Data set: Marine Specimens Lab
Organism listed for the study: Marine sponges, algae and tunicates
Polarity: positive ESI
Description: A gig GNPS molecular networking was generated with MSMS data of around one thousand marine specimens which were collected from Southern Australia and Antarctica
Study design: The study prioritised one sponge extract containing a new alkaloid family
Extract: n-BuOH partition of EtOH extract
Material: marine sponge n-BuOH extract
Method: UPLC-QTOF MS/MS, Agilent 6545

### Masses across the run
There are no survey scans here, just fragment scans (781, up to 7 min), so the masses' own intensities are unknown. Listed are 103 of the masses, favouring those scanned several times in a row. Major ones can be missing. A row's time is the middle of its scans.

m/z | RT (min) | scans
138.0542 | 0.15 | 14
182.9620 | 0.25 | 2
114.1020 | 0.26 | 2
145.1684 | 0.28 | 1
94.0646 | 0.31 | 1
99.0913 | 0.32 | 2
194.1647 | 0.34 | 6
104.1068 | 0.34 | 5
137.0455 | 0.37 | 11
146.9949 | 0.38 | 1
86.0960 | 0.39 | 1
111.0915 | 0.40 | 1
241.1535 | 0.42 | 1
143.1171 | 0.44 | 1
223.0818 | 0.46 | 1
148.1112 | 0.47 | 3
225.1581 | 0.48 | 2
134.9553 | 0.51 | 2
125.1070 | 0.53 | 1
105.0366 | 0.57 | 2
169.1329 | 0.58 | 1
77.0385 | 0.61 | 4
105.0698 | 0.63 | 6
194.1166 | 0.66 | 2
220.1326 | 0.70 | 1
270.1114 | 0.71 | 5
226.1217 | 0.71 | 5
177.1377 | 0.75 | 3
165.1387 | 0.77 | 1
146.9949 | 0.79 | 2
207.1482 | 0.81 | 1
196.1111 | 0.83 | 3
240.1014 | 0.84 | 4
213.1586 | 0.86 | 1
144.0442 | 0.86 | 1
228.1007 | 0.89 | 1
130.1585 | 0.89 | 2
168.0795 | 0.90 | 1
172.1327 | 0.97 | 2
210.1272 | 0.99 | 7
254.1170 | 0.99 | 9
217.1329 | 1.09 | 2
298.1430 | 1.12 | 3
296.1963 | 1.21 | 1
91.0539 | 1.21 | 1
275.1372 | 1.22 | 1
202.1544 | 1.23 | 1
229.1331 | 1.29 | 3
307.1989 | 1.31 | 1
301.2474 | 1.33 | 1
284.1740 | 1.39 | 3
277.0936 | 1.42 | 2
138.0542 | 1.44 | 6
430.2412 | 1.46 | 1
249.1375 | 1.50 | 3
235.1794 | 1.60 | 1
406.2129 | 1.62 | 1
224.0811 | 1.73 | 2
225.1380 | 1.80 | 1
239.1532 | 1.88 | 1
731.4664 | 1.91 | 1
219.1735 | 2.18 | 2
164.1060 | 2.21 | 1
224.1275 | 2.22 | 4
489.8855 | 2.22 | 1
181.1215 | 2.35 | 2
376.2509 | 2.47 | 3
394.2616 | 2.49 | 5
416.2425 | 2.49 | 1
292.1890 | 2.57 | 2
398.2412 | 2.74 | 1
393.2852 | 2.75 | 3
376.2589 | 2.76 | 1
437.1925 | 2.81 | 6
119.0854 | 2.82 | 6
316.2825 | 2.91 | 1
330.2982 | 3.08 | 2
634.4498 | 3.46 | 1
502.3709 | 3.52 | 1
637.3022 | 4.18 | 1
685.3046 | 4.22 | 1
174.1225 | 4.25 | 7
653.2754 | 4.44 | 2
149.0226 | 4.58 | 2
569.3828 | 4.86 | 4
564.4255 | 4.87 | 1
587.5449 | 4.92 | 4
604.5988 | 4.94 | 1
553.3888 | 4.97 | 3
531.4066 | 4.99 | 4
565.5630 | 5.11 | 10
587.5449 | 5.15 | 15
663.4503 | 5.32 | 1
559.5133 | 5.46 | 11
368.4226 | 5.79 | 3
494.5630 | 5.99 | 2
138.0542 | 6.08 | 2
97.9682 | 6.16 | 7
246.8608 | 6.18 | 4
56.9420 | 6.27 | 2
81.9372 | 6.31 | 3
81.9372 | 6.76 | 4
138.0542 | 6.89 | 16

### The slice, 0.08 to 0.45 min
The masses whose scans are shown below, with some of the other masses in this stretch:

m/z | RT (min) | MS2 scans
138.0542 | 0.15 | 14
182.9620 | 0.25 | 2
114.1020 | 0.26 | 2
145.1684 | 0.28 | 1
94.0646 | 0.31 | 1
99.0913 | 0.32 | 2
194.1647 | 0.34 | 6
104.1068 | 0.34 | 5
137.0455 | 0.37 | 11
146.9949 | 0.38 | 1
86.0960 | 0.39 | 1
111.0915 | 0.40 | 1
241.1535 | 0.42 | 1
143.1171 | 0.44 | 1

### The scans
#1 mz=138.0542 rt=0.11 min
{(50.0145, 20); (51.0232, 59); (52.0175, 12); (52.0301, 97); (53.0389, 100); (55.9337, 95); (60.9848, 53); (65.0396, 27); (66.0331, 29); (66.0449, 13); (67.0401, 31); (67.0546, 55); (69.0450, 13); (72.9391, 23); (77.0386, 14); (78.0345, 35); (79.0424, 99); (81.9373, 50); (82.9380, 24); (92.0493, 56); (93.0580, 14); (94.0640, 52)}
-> Ion formula C7H8NO2+; adduct and structure open. Likely class: Pyridines and derivatives.
Assigned peaks: 51.0232: C4H3+ loss of C3H5NO2; 52.0175: C3H2N+ loss of C4H6O2; 53.0389: C4H5+ loss of C3H3NO2; 65.0396: C5H5+ loss of C2H3NO2; 66.0331: C4H4N+ loss of C3H4O2; 67.0546: C5H7+ loss of C2HNO2; 77.0386: C6H5+ loss of CH3NO2; 78.0345: C5H4N+ loss of C2H4O2; 92.0493: C6H6N+ loss of CH2O2; 94.0640: C6H8N+ loss of CO2

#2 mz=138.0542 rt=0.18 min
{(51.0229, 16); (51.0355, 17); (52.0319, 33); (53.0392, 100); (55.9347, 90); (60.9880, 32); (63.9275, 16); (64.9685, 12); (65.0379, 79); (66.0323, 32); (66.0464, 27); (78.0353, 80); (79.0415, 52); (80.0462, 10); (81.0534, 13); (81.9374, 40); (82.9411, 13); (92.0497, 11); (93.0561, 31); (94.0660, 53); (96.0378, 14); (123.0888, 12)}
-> Ion formula C7H8NO2+; adduct and structure open. Likely class: Pyridines and derivatives.
Assigned peaks: 51.0229: C4H3+ loss of C3H5NO2; 53.0392: C4H5+ loss of C3H3NO2; 65.0379: C5H5+ loss of C2H3NO2; 66.0323: C4H4N+ loss of C3H4O2; 92.0497: C6H6N+ loss of CH2O2; 94.0660: C6H8N+ loss of CO2

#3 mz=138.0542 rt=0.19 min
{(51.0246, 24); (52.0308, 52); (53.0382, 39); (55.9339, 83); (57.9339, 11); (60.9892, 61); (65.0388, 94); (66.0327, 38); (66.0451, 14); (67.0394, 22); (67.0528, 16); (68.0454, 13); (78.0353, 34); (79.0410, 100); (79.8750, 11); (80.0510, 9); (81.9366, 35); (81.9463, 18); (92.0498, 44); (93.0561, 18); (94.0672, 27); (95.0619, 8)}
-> Ion formula C7H8NO2+; adduct and structure open. Likely class: Pyridines and derivatives.
Assigned peaks: 53.0382: C4H5+ loss of C3H3NO2; 65.0388: C5H5+ loss of C2H3NO2; 66.0327: C4H4N+ loss of C3H4O2; 67.0528: C5H7+ loss of C2HNO2; 92.0498: C6H6N+ loss of CH2O2

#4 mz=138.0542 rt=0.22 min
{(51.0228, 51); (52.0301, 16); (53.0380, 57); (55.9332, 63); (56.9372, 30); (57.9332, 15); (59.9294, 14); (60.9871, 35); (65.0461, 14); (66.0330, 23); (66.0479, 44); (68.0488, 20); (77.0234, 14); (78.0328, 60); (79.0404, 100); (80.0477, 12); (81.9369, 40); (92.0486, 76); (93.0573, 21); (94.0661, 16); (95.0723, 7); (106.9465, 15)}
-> Ion formula C7H8NO2+; adduct and structure open. Likely class: Pyridines and derivatives.
Assigned peaks: 51.0228: C4H3+ loss of C3H5NO2; 53.0380: C4H5+ loss of C3H3NO2; 66.0330: C4H4N+ loss of C3H4O2; 68.0488: C4H6N+ loss of C3H2O2; 78.0328: C5H4N+ loss of C2H4O2; 92.0486: C6H6N+ loss of CH2O2; 94.0661: C6H8N+ loss of CO2

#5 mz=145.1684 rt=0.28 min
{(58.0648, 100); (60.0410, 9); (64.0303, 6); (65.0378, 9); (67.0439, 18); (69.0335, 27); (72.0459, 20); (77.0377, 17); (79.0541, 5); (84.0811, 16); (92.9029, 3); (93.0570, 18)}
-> By mass alone: 58.0648 C3H8N+. Tentative formulas, best first: C8H21N2+, score 0.09. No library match.

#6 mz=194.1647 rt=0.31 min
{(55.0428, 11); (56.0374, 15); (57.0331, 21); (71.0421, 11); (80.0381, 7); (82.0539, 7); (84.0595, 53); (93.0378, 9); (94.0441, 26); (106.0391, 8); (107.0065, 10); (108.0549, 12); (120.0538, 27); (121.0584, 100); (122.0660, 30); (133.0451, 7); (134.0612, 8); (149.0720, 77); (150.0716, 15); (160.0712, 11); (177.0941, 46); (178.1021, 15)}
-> Best ion formula, uncertain: C11H20N3+. This scan alone may not settle the call. Much of the strong signal is not assigned to this ion.

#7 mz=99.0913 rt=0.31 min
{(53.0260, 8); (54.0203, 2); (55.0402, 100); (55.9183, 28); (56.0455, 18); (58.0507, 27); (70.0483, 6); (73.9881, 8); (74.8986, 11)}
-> Likely formula C5H10N2 ([M+H]+, ion C5H11N2+).
Structure candidates for C5H10N2 [M+H]+, most likely first: 1-but-2-ynyl-1-methylhydrazine, CC#CCN(C)N, p=7%; 3-ethyl-1,2-dihydroimidazole, CCN1C=CNC1, p=4%; something else, p=89%

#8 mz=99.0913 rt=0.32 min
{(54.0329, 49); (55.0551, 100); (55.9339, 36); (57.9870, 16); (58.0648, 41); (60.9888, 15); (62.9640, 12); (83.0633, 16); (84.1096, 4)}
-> Ion formula C5H11N2+; adduct and structure open.
Assigned peaks: 54.0329: C3H4N+ loss of C2H7N; 55.0551: C4H7+ loss of CH4N2; 58.0648: C3H8N+ loss of C2H3N

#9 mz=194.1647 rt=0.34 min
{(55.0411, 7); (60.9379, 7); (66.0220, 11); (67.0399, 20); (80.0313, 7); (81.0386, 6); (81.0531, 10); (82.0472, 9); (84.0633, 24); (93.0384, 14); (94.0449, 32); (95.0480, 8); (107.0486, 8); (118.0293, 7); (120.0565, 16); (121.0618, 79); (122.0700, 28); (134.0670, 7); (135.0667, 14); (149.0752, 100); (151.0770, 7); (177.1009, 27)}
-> Best ion formula, uncertain: C11H20N3+. This scan alone may not settle the call. Much of the strong signal is not assigned to this ion.

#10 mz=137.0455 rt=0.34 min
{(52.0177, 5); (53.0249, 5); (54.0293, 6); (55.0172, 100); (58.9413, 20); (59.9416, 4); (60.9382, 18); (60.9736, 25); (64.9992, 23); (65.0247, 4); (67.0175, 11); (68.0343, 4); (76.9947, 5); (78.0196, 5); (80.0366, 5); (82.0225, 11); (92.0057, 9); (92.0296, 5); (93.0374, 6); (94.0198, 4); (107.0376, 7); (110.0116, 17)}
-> Best ion formula, uncertain: C5H5N4O+. This scan alone may not settle the call. Much of the strong signal is not assigned to this ion.

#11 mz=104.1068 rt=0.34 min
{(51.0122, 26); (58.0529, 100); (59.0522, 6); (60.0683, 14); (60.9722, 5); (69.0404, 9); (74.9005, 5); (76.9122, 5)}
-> Ion formula C5H14NO+; adduct and structure open. This scan alone may not settle the call. Much of the strong signal is not assigned to this ion.

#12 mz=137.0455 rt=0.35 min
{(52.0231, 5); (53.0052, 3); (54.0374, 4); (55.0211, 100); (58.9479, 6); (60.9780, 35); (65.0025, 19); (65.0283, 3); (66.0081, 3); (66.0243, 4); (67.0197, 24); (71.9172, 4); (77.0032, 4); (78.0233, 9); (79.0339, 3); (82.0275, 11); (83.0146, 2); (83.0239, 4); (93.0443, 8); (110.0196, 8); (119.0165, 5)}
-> Ion formula C5H5N4O+; adduct and structure open. This scan alone may not settle the call. Much of the strong signal is not assigned to this ion.

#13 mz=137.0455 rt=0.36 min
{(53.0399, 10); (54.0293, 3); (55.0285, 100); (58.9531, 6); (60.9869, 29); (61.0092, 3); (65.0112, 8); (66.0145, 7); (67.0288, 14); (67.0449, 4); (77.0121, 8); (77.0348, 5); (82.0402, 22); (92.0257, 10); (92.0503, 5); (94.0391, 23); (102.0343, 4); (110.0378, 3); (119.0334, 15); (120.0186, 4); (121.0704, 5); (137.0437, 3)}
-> Likely formula C5H4N4O ([M+H]+, ion C5H5N4O+).
Assigned peaks: 55.0285: C2H3N2+ loss of C3H2N2O; 67.0288: C3H3N2+ loss of C2H2N2O; 77.0121: C4HN2+ loss of CH4N2O; 82.0402: C3H4N3+ loss of C2HNO; 94.0391: C4H4N3+ loss of HNCO
Structure candidates for C5H4N4O [M+H]+, most likely first: Hypoxanthine, Oc1ncnc2nc[nH]c12, p=29%; Allopurinol, Oc1ncnc2n[nH]cc12, p=21%; 8H-purin-2-ol, Oc1ncc2c(n1)=NCN=2, p=6%; 1H-imidazo[4,5-d][1,2,6]oxadiazepine, C1=NOC=Nc2nc[nH]c21, p=4%; something else, p=40%

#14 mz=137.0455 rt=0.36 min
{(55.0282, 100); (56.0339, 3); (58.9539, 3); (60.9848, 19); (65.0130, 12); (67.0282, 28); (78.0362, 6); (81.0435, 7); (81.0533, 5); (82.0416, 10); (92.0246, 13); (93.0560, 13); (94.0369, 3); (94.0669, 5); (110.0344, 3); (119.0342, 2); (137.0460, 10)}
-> [M+H]+ of C5H4N4O, probably Hypoxanthine, Oc1ncnc2nc[nH]c12. Likely class: Imidazopyrimidines.
Assigned peaks: 55.0282: C2H3N2+ loss of C3H2N2O; 65.0130: C3HN2+ loss of C2H4N2O; 67.0282: C3H3N2+ loss of C2H2N2O; 81.0435: C4H5N2+ loss of CN2O; 92.0246: C4H2N3+ loss of CH3NO; 137.0460: precursor
Structure candidates for C5H4N4O [M+H]+, most likely first: Hypoxanthine, Oc1ncnc2nc[nH]c12, p=71%; Allopurinol, Oc1ncnc2n[nH]cc12, p=7%; something else, p=22%

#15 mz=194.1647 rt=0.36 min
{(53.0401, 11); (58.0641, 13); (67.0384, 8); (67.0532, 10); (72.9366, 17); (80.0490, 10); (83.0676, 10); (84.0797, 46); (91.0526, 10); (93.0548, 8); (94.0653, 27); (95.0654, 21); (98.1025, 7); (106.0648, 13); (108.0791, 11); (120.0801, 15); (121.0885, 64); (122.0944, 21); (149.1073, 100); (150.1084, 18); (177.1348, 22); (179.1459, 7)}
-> Likely formula C11H19N3 ([M+H]+, ion C11H20N3+).
Assigned peaks: 58.0641: C3H8N+; 67.0532: C5H7+; 80.0490: C5H6N+; 84.0797: C5H10N+; 94.0653: C6H8N+; 106.0648: C7H8N+ loss of C4H12N2; 120.0801: C8H10N+ loss of C3H10N2; 149.1073: C9H13N2+ loss of C2H7N

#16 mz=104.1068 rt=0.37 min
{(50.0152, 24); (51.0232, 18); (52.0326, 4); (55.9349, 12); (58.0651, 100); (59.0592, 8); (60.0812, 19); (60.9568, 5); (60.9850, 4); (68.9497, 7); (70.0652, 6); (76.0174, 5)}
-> Ion formula C5H14NO+; adduct and structure open. Likely class: Organonitrogen compounds.
Assigned peaks: 58.0651: C3H8N+ loss of C2H6O; 60.0812: C3H10N+ loss of C2H4O; 70.0652: C4H8N+

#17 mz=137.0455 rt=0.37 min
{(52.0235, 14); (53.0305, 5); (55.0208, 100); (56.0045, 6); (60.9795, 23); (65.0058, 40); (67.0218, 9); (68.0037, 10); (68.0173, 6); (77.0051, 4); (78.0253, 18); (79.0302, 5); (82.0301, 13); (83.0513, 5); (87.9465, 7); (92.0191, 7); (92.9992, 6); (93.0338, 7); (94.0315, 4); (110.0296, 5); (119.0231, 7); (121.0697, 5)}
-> Ion formula C5H5N4O+; adduct and structure open. This scan alone may not settle the call. Much of the strong signal is not assigned to this ion.

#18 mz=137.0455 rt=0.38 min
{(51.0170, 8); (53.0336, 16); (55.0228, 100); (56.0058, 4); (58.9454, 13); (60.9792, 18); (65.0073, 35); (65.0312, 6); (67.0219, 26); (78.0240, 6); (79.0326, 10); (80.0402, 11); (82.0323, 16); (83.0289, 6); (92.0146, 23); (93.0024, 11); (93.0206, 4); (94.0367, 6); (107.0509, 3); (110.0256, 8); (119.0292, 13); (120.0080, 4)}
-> Ion formula C5H5N4O+; adduct and structure open. This scan alone may not settle the call. Much of the strong signal is not assigned to this ion.

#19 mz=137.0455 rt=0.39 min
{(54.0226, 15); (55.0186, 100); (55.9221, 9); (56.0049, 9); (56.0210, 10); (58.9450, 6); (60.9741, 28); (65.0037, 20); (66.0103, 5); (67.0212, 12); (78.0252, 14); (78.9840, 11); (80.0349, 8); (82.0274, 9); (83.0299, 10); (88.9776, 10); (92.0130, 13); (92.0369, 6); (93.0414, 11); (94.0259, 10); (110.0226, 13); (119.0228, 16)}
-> Best ion formula, uncertain: C5H5N4O+. This scan alone may not settle the call.

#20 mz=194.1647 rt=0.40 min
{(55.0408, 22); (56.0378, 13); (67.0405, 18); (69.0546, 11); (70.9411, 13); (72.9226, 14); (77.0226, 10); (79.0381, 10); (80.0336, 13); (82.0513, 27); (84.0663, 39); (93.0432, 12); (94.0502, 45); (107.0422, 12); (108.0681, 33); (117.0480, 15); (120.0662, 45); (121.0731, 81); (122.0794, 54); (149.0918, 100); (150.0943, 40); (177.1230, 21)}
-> Best ion formula, uncertain: C11H20N3+. This scan alone may not settle the call. Much of the strong signal is not assigned to this ion.

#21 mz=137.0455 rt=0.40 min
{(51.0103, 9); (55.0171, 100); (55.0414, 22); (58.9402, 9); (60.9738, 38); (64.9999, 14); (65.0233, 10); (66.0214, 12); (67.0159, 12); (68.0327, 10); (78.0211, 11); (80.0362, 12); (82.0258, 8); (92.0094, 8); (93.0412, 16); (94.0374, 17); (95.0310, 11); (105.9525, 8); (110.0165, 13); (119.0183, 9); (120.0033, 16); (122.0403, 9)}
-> Likely formula C5H4N4O ([M+H]+, ion C5H5N4O+).
Assigned peaks: 55.0171: C3H3O+ loss of C2H2N4

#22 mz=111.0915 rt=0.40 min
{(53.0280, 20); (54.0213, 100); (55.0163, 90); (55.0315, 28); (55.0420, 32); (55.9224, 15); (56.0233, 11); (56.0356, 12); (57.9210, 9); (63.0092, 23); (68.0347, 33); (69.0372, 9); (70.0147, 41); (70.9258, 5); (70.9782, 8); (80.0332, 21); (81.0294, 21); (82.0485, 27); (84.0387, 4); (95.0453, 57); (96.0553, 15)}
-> Best ion formula, uncertain: C6H11N2+. This ion alone may not settle the call. Much of the strong signal is not assigned to this ion.

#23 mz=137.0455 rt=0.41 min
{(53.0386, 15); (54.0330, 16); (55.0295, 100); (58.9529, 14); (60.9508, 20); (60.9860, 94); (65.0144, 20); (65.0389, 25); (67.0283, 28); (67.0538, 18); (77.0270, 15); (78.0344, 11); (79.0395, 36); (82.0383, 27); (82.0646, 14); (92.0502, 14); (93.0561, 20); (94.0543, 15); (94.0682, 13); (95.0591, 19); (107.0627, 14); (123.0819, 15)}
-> Likely formula C5H4N4O ([M+H]+, ion C5H5N4O+). Much of the strong signal is not assigned to this ion.

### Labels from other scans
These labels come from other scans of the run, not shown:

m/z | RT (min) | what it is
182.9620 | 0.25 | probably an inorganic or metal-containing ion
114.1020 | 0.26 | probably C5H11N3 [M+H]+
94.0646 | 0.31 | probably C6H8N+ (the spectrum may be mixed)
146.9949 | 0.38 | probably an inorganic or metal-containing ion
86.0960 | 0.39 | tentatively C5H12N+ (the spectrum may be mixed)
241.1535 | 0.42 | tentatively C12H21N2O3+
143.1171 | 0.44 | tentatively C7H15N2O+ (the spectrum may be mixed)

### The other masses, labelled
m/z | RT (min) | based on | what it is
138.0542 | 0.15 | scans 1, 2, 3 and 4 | C7H8NO2+
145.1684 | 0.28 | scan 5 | unknown
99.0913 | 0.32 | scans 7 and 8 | probably C5H10N2 [M+H]+
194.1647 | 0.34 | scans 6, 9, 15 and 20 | probably C11H19N3 [M+H]+
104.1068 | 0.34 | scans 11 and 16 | probably C5H14NO+ (the spectrum may be mixed)
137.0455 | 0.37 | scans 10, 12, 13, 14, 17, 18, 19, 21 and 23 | likely Hypoxanthine, C5H4N4O [M+H]+
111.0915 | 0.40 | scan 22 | tentatively C6H11N2+ (the spectrum may be mixed)